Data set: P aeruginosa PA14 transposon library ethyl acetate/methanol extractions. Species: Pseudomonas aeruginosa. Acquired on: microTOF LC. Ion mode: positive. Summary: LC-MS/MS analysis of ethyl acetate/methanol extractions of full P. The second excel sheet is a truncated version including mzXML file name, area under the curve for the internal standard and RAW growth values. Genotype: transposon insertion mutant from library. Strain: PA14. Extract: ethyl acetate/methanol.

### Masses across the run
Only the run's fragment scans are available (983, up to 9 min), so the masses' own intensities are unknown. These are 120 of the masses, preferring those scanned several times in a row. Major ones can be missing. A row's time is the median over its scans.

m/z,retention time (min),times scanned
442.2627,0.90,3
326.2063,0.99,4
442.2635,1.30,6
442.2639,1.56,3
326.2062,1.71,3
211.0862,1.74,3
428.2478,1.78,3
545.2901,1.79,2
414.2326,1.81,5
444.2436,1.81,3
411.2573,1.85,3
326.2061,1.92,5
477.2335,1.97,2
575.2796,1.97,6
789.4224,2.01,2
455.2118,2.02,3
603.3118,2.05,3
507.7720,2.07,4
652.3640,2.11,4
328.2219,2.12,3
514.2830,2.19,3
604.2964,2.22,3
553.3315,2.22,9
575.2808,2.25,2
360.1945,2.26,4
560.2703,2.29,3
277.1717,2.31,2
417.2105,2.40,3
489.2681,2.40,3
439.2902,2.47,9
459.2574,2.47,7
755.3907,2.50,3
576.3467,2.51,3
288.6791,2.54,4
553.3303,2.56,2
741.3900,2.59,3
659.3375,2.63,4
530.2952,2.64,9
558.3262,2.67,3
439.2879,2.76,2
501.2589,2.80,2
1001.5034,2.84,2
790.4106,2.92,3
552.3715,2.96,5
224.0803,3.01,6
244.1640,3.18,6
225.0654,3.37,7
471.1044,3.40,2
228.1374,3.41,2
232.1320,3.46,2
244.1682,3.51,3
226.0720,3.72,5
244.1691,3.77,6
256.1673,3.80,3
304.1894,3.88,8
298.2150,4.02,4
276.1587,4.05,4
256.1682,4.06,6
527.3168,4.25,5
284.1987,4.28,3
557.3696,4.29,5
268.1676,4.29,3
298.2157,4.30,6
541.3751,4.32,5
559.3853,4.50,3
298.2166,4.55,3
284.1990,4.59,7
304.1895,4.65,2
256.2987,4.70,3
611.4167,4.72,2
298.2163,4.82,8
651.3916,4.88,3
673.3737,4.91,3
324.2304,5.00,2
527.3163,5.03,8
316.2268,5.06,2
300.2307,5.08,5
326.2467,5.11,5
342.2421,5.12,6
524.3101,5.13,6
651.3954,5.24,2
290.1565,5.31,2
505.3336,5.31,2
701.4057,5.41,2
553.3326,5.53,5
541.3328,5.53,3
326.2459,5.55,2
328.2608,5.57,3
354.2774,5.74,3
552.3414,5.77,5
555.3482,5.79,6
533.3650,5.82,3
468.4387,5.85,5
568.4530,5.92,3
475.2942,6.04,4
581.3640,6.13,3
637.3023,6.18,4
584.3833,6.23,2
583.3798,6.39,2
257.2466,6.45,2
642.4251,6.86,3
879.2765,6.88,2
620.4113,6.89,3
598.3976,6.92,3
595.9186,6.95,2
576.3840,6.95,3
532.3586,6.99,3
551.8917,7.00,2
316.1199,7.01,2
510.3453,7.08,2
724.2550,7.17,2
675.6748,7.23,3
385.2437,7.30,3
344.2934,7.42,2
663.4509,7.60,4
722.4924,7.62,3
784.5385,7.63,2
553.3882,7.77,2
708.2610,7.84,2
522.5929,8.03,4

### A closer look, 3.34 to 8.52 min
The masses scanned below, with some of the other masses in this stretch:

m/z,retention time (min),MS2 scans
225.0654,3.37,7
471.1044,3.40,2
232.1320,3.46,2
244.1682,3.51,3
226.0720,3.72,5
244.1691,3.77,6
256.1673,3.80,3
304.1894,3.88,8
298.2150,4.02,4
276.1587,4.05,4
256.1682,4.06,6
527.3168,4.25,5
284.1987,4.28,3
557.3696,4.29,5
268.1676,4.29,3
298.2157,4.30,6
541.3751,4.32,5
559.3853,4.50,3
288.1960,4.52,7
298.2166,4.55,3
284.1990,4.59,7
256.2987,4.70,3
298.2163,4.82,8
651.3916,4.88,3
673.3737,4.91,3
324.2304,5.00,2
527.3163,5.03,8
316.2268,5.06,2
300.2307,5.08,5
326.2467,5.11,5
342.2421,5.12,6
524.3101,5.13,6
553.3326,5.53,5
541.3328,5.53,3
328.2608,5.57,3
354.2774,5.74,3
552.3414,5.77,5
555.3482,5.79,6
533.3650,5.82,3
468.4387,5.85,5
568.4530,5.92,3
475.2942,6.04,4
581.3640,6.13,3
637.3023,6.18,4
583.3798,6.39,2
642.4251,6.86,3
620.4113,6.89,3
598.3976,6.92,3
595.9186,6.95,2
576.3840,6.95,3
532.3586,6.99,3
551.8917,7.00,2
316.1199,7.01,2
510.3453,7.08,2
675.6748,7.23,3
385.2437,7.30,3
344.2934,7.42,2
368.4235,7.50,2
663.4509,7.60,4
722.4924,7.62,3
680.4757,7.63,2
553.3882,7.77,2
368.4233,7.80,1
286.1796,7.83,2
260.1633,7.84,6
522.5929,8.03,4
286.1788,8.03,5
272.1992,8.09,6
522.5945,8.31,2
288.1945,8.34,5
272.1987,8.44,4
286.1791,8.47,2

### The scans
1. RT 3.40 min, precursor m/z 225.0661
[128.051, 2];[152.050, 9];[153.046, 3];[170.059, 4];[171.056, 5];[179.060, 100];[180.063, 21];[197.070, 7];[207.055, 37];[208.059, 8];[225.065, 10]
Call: [M+H]+ of C13H8N2O2: phenazine-1-carboxylic acid, O=C(O)c1cccc2nc3ccccc3nc12. Class: Diazanaphthalenes.
Assigned peaks:
  152.050 C11H6N+ (loss of C2H3NO2)
  171.056 C10H7N2O+ (loss of C3H2O)
  179.060 C12H7N2+ (loss of CH2O2)
  197.070 C12H9N2O+ (loss of CO)
  207.055 C13H7N2O+ (loss of H2O)
  225.065 C13H9N2O2+ (precursor)
Candidates for C13H8N2O2 [M+H]+, with the chance of each:
  0.96 phenazine-1-carboxylic acid, O=C(O)c1cccc2nc3ccccc3nc12
  0.04 not listed

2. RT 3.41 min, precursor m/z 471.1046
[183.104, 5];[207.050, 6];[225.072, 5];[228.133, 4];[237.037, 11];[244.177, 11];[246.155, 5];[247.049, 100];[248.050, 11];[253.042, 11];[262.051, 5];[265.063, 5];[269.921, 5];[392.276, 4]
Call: Elutes with scan 1, and together they fit one molecule, C13H8N2O2, as [M+H]+ there and [2M+Na]+ here. The ion is then C26H16N4NaO4+.
Assigned peaks:
  237.037 C10H6N4NaO2+

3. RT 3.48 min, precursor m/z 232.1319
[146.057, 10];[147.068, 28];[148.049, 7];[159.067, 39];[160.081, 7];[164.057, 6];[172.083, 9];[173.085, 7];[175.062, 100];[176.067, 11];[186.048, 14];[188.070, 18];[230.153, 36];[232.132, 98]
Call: Likely formula C14H17NO2 ([M+H]+, ion C14H18NO2+).
Assigned peaks:
  188.070 C11H10NO2+ (loss of C3H8)
  232.132 C14H18NO2+ (precursor)
Candidates for C14H17NO2 [M+H]+, with the chance of each:
  0.19 1-hydroxy-2-pentylquinolin-4-one, CCCCCc1cc(=O)c2ccccc2n1O
  0.09 3-hydroxy-2-pentyl-1H-quinolin-4-one, CCCCCc1nc2ccccc2c(O)c1O (in silico)
  0.72 not listed

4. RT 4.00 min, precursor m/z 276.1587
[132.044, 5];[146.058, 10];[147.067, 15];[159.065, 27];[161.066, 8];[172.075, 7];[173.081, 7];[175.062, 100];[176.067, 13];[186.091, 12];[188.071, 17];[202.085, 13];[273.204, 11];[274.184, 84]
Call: The ion is C16H22NO3+.
Assigned peaks:
  132.044 C8H6NO+ (loss of C8H16O2)
  172.075 C11H10NO+ (loss of C5H12O2)
  186.091 C12H12NO+ (loss of C4H10O2)
  188.071 C11H10NO2+ (loss of C5H12O)
  202.085 C12H12NO2+ (loss of C4H10O)

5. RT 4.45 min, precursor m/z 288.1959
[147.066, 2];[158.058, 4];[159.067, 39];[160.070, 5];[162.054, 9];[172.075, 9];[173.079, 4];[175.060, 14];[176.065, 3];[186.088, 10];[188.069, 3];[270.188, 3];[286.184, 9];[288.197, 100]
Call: The ion is C18H26NO2+.
Assigned peaks:
  162.054 C9H8NO2+ (loss of C9H18)
  172.075 C11H10NO+ (loss of C7H16O)
  188.069 C11H10NO2+ (loss of C7H16)
  270.188 C18H24NO+ (loss of H2O)
  288.197 C18H26NO2+ (precursor)

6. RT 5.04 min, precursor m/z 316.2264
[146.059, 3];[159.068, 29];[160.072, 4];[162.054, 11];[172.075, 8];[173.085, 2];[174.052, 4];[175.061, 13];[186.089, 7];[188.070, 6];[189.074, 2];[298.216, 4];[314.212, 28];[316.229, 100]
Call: Likely formula C20H29NO2 ([M+H]+, ion C20H30NO2+).
Assigned peaks:
  146.059 C9H8NO+ (loss of C11H22O)
  162.054 C9H8NO2+ (loss of C11H22)
  172.075 C11H10NO+ (loss of C9H20O)
  186.089 C12H12NO+ (loss of C8H18O)
  188.070 C11H10NO2+ (loss of C9H20)
  298.216 C20H28NO+ (loss of H2O)
  316.229 C20H30NO2+ (precursor)
Candidates for C20H29NO2 [M+H]+, with the chance of each:
  0.50 1-hydroxy-2-undecylquinolin-4-one, CCCCCCCCCCCc1cc(=O)c2ccccc2n1O
  0.07 3-hydroxy-2-undecyl-1H-quinolin-4-one, CCCCCCCCCCCc1[nH]c2ccccc2c(=O)c1O
  0.04 2-decyl-1-hydroxy-3-methylquinolin-4-one, CCCCCCCCCCc1c(C)c(=O)c2ccccc2n1O
  0.39 not listed

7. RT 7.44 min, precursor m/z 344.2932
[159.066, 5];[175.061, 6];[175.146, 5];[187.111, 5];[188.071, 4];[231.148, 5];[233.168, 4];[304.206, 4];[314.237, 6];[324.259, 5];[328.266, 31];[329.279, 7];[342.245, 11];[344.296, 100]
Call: Best ion formula, uncertain: C23H38NO+. This scan alone may not settle the call.

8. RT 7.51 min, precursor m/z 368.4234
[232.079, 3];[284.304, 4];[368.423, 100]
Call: Best ion formula, uncertain: C25H54N+. This scan alone may not settle the call.

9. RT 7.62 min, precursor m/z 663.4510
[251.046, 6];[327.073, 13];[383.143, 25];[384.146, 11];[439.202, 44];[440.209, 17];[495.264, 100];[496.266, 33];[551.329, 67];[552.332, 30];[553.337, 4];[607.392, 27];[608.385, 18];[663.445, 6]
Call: Likely Tris(2,4-di-tert-butylphenyl)phosphate, CC(C)(C)c1ccc(OP(=O)(Oc2ccc(C(C)(C)C)cc2C(C)(C)C)Oc2ccc(C(C)(C)C)cc2C(C)(C)C)c(C(C)(C)C)c1 (C42H63O4P, [M+H]+).
Assigned peaks:
  251.046 C12H12O4P+
  383.143 C22H24O4P+
  439.202 C26H32O4P+
  495.264 C30H40O4P+ (loss of C12H24)
  551.329 C34H48O4P+ (loss of C8H16)
  607.392 C38H56O4P+ (loss of C4H8)
Candidates for C42H63O4P [M+H]+, with the chance of each:
  0.84 Tris(2,4-di-tert-butylphenyl)phosphate, CC(C)(C)c1ccc(OP(=O)(Oc2ccc(C(C)(C)C)cc2C(C)(C)C)Oc2ccc(C(C)(C)C)cc2C(C)(C)C)c(C(C)(C)C)c1
  0.16 not listed

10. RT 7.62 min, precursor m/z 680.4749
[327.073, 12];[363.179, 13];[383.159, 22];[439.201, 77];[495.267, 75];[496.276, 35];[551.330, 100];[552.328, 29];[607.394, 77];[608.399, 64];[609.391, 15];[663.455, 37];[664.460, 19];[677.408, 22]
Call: Elutes with scan 9, and together they fit one molecule, C42H63O4P, as [M+H]+ there and [M+NH4]+ here. That would make the ion C42H67NO4P+.
Assigned peaks:
  439.201 C26H32O4P+
  495.267 C30H40O4P+ (loss of C12H27N)
  551.330 C34H48O4P+ (loss of C8H19N)
  552.328 C33H47NO4P+ (loss of C9H20)
  607.394 C38H56O4P+ (loss of C4H11N)
  663.455 C42H64O4P+ (loss of NH3)

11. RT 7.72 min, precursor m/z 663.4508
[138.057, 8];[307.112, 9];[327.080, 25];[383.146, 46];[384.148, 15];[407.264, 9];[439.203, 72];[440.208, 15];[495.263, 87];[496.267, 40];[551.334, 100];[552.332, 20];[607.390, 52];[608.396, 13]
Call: Likely Tris(2,4-di-tert-butylphenyl)phosphate, CC(C)(C)c1ccc(OP(=O)(Oc2ccc(C(C)(C)C)cc2C(C)(C)C)Oc2ccc(C(C)(C)C)cc2C(C)(C)C)c(C(C)(C)C)c1 (C42H63O4P, [M+H]+).
Assigned peaks:
  439.203 C26H32O4P+
  495.263 C30H40O4P+ (loss of C12H24)
  551.334 C34H48O4P+ (loss of C8H16)
  607.390 C38H56O4P+ (loss of C4H8)
Candidates for C42H63O4P [M+H]+, with the chance of each:
  0.82 Tris(2,4-di-tert-butylphenyl)phosphate, CC(C)(C)c1ccc(OP(=O)(Oc2ccc(C(C)(C)C)cc2C(C)(C)C)Oc2ccc(C(C)(C)C)cc2C(C)(C)C)c(C(C)(C)C)c1
  0.18 not listed

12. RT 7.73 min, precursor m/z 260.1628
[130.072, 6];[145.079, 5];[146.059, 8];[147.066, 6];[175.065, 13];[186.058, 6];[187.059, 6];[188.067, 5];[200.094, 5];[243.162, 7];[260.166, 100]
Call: Best ion formula, uncertain: C16H22NO2+.

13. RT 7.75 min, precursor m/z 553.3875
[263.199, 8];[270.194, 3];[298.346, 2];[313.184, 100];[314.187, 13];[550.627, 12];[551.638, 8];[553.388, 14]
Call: Best ion formula, uncertain: C30H58NaO5S+.
Candidates for C30H58O5S [M+Na]+, with the chance of each:
  0.37 Didodecyl 3,3'-sulphinylbispropionate, CCCCCCCCCCCCOC(=O)CC[S+]([O-])CCC(=O)OCCCCCCCCCCCC
  0.63 not listed

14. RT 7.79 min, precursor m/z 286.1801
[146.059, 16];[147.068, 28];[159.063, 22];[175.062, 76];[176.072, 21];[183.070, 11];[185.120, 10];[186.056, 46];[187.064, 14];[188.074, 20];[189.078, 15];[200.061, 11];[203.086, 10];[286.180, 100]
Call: Likely formula C18H23NO2 ([M+H]+, ion C18H24NO2+).
Assigned peaks:
  146.059 C9H8NO+ (loss of C9H16O)
  176.072 C10H10NO2+ (loss of C8H14)
  186.056 C11H8NO2+ (loss of C7H16)
  286.180 C18H24NO2+ (precursor)

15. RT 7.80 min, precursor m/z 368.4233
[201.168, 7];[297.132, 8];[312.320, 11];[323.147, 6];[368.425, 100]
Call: Best ion formula, uncertain: C25H54N+.

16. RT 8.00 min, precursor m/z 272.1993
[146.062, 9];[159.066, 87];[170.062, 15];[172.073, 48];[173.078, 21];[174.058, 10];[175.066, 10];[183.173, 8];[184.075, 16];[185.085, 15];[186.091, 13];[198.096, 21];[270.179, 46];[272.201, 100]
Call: Best ion formula, uncertain: C18H26NO+. This scan alone may not settle the call.

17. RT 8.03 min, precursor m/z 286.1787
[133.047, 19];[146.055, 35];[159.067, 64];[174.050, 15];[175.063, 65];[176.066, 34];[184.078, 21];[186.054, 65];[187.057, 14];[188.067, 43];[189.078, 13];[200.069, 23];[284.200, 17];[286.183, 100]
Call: Best ion formula, uncertain: C18H24NO2+. This scan alone may not settle the call.
Assigned peaks:
  186.054 C11H8NO2+ (loss of C7H16)
  200.069 C12H10NO2+ (loss of C6H14)
  286.183 C18H24NO2+ (precursor)

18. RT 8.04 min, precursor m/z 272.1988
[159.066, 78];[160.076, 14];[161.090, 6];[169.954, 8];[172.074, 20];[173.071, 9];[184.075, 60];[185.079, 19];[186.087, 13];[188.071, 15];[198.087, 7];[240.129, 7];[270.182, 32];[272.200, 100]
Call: Reads as magnesium adduct ion (MgC13H27N3Na+). This scan alone may not settle the call.

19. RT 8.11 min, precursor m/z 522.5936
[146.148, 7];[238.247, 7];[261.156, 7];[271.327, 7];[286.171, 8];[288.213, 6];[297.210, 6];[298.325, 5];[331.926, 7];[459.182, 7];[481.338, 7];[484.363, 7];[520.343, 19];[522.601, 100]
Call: Best ion formula, uncertain: C36H76N+. This scan alone may not settle the call.

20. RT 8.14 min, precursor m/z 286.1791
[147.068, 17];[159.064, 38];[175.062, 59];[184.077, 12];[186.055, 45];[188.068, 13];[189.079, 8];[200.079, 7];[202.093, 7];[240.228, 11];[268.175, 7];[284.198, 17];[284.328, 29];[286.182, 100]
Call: Best ion formula, uncertain: C18H24NO2+.
Assigned peaks:
  184.077 C12H10NO+ (loss of C6H14O)
  186.055 C11H8NO2+ (loss of C7H16)
  188.068 C11H10NO2+ (loss of C7H14)
  286.182 C18H24NO2+ (precursor)
Candidates for C18H23NO2 [M+H]+, with the chance of each:
  0.24 1-hydroxy-2-(non-1-en-1-yl)quinolin-4-one, CCCCCCCC=Cc1cc(=O)c2ccccc2n1O
  0.05 1-hydroxy-2-[(E)-non-2-enyl]quinolin-4-one, CCCCCCC=CCc1cc(=O)c2ccccc2n1O
  0.71 not listed

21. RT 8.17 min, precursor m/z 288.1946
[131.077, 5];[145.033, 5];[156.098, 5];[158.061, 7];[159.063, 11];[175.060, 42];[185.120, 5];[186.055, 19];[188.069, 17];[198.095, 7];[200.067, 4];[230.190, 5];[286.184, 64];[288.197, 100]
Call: The ion is C18H26NO2+. Some main peaks are unassigned, so the spectrum may be mixed.

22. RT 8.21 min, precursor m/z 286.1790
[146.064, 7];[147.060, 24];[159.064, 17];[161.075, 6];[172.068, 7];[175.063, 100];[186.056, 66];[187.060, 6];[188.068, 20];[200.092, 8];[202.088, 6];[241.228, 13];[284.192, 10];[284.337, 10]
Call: Likely formula C18H23NO2 ([M+H]+, ion C18H24NO2+). This scan alone may not settle the call.
Assigned peaks:
  186.056 C11H8NO2+ (loss of C7H16)
  188.068 C11H10NO2+ (loss of C7H14)
  202.088 C12H12NO2+ (loss of C6H12)

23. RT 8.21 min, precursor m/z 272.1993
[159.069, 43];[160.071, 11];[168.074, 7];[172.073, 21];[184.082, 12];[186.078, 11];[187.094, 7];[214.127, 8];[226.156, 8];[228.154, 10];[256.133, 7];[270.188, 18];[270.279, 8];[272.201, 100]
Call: Tentatively 2-Nonylquinolin-4(1h)-One, CCCCCCCCCc1cc(=O)c2ccccc2[nH]1 or a related isomer (C18H25NO, [M+H]+).

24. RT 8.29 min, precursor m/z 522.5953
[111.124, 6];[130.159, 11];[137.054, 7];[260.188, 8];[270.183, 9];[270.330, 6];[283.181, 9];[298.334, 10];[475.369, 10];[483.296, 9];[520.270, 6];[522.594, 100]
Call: Best ion formula, uncertain: C36H76N+. This scan alone may not settle the call.

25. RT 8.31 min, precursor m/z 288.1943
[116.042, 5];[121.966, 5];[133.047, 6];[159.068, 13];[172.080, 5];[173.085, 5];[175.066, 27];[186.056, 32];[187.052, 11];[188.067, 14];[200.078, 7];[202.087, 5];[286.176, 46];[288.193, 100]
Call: Best ion formula, uncertain: C18H26NO2+.

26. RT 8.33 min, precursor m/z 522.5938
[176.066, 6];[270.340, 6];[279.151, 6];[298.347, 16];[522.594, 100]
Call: Best ion formula, uncertain: C36H76N+.

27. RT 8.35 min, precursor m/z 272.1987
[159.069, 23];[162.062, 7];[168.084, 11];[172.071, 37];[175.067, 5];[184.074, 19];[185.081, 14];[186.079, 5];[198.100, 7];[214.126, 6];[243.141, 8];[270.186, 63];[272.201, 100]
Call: Reads as magnesium adduct ion (MgC13H27N3Na+). This scan alone may not settle the call.

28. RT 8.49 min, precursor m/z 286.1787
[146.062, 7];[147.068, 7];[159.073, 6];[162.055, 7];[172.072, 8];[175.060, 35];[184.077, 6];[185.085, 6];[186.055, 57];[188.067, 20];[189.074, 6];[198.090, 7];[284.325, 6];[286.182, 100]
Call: Likely formula C18H23NO2 ([M+H]+, ion C18H24NO2+). Class: Quinolines and derivatives.
Assigned peaks:
  146.062 C9H8NO+ (loss of C9H16O)
  162.055 C9H8NO2+ (loss of C9H16)
  184.077 C12H10NO+ (loss of C6H14O)
  186.055 C11H8NO2+ (loss of C7H16)
  198.090 C13H12NO+ (loss of C5H12O)
  286.182 C18H24NO2+ (precursor)
Candidates for C18H23NO2 [M+H]+, with the chance of each:
  0.10 1-hydroxy-2-(non-1-en-1-yl)quinolin-4-one, CCCCCCCC=Cc1cc(=O)c2ccccc2n1O
  0.04 CCCCCC=CCc1c(C)c(O)c2ccccc2[n+]1[O-]
  0.86 not listed

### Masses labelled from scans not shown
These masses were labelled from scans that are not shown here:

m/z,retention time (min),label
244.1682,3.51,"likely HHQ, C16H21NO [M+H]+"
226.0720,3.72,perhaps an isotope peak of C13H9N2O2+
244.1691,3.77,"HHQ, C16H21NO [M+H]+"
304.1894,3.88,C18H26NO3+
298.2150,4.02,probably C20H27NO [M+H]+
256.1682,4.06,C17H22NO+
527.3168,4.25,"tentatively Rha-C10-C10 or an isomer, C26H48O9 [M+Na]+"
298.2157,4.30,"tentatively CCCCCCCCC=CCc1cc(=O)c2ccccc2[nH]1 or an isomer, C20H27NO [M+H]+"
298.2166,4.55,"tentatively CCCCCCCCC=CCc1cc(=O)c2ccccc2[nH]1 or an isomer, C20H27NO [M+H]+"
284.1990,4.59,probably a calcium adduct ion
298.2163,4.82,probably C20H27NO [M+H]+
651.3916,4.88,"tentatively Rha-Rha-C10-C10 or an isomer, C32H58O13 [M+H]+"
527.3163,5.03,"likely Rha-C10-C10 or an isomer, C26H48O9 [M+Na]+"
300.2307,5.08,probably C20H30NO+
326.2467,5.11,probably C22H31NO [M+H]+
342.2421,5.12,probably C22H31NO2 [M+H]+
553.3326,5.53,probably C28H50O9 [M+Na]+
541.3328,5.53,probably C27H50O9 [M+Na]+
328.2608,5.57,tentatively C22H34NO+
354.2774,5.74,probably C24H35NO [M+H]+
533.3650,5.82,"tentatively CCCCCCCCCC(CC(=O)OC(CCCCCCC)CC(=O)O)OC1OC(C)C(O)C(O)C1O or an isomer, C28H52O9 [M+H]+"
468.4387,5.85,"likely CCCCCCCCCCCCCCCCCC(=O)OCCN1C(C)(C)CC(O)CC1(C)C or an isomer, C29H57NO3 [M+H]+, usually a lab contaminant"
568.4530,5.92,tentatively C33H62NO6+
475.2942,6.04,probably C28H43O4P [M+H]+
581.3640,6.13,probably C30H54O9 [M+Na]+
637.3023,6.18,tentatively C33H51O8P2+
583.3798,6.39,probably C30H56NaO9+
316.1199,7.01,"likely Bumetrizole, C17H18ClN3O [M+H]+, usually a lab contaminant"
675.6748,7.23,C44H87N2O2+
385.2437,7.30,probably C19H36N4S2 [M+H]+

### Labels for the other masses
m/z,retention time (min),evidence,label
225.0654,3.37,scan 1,"phenazine-1-carboxylic acid, C13H8N2O2 [M+H]+"
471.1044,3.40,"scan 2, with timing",probably [2M+Na]+ of the molecule that gives 225.0654 (phenazine-1-carboxylic acid)
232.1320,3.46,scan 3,probably C14H17NO2 [M+H]+
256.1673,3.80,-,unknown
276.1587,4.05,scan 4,C16H22NO3+
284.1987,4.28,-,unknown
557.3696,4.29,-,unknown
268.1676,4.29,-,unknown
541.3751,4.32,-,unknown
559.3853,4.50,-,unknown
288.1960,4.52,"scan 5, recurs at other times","C18H26NO2+ (perhaps background, or a peak's tail)"
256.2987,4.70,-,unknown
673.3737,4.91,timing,probably [M+Na]+ of the molecule that gives 651.3916 (tentatively Rha-Rha-C10-C10 or an isomer)
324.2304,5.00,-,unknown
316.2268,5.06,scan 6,probably C20H29NO2 [M+H]+
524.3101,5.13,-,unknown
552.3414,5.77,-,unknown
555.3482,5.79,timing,probably [M+Na]+ of the molecule that gives 533.3650 (C28H52O9)
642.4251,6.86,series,"probably an ethoxylated polymer, in a series 44.026 Da apart in neutral mass"
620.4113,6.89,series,"probably an ethoxylated polymer, in a series 44.026 Da apart in neutral mass"
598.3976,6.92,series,"probably an ethoxylated polymer, in a series 44.026 Da apart in neutral mass"
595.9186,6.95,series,"probably an ethoxylated polymer, in a series 44.026 Da apart in neutral mass"
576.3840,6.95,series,"probably an ethoxylated polymer, in a series 44.026 Da apart in neutral mass"
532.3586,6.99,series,"probably an ethoxylated polymer, in a series 44.026 Da apart in neutral mass"
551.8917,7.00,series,"probably an ethoxylated polymer, in a series 44.026 Da apart in neutral mass"
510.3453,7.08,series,"probably an ethoxylated polymer, in a series 44.026 Da apart in neutral mass"
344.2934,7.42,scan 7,tentatively C23H38NO+
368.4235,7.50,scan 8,tentatively C25H54N+
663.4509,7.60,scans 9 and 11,"likely Tris(2,4-di-tert-butylphenyl)phosphate, C42H63O4P [M+H]+, usually a lab contaminant"
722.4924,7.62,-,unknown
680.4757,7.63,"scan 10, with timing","probably [M+NH4]+ of the molecule that gives 663.4509 (likely Tris(2,4-di-tert-butylphenyl)phosphate), usually a lab contaminant"
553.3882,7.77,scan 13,tentatively C30H58NaO5S+
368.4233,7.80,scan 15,tentatively C25H54N+
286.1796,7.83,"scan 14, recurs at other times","probably C18H23NO2 [M+H]+ (perhaps background, or a peak's tail)"
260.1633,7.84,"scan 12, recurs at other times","tentatively C16H22NO2+ (perhaps background, or a peak's tail)"
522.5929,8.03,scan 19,tentatively C36H76N+
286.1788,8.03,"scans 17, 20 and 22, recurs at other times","probably C18H23NO2 [M+H]+ (perhaps background, or a peak's tail)"
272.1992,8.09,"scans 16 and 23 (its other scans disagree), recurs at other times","tentatively 2-Nonylquinolin-4(1h)-One or an isomer, C18H25NO [M+H]+ (perhaps background, or a peak's tail)"
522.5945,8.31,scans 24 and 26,tentatively C36H76N+
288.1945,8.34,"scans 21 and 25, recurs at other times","probably C18H26NO2+ (the spectrum may be mixed) (perhaps background, or a peak's tail)"
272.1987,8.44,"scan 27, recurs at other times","probably a magnesium adduct ion (perhaps background, or a peak's tail)"
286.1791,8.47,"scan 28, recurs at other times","probably C18H23NO2 [M+H]+ (perhaps background, or a peak's tail)"

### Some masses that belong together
- At 3.37 min, 2 masses probably come from one molecule, phenazine-1-carboxylic acid (C13H8N2O2): 225.0654 [M+H]+ and 471.1044 [2M+Na]+.
- At 4.88 min, 2 masses probably come from one molecule, tentatively Rha-Rha-C10-C10 or an isomer (C32H58O13): 651.3916 [M+H]+ and 673.3737 [M+Na]+.
- At 5.82 min, 2 masses probably come from one molecule, tentatively CCCCCCCCCC(CC(=O)OC(CCCCCCC)CC(=O)O)OC1OC(C)C(O)C(O)C1O or an isomer (C28H52O9): 533.3650 [M+H]+ and 555.3482 [M+Na]+.
- At 7.60 min, 2 masses probably come from one molecule, likely Tris(2,4-di-tert-butylphenyl)phosphate (C42H63O4P), usually a lab contaminant: 663.4509 [M+H]+ and 680.4757 [M+NH4]+.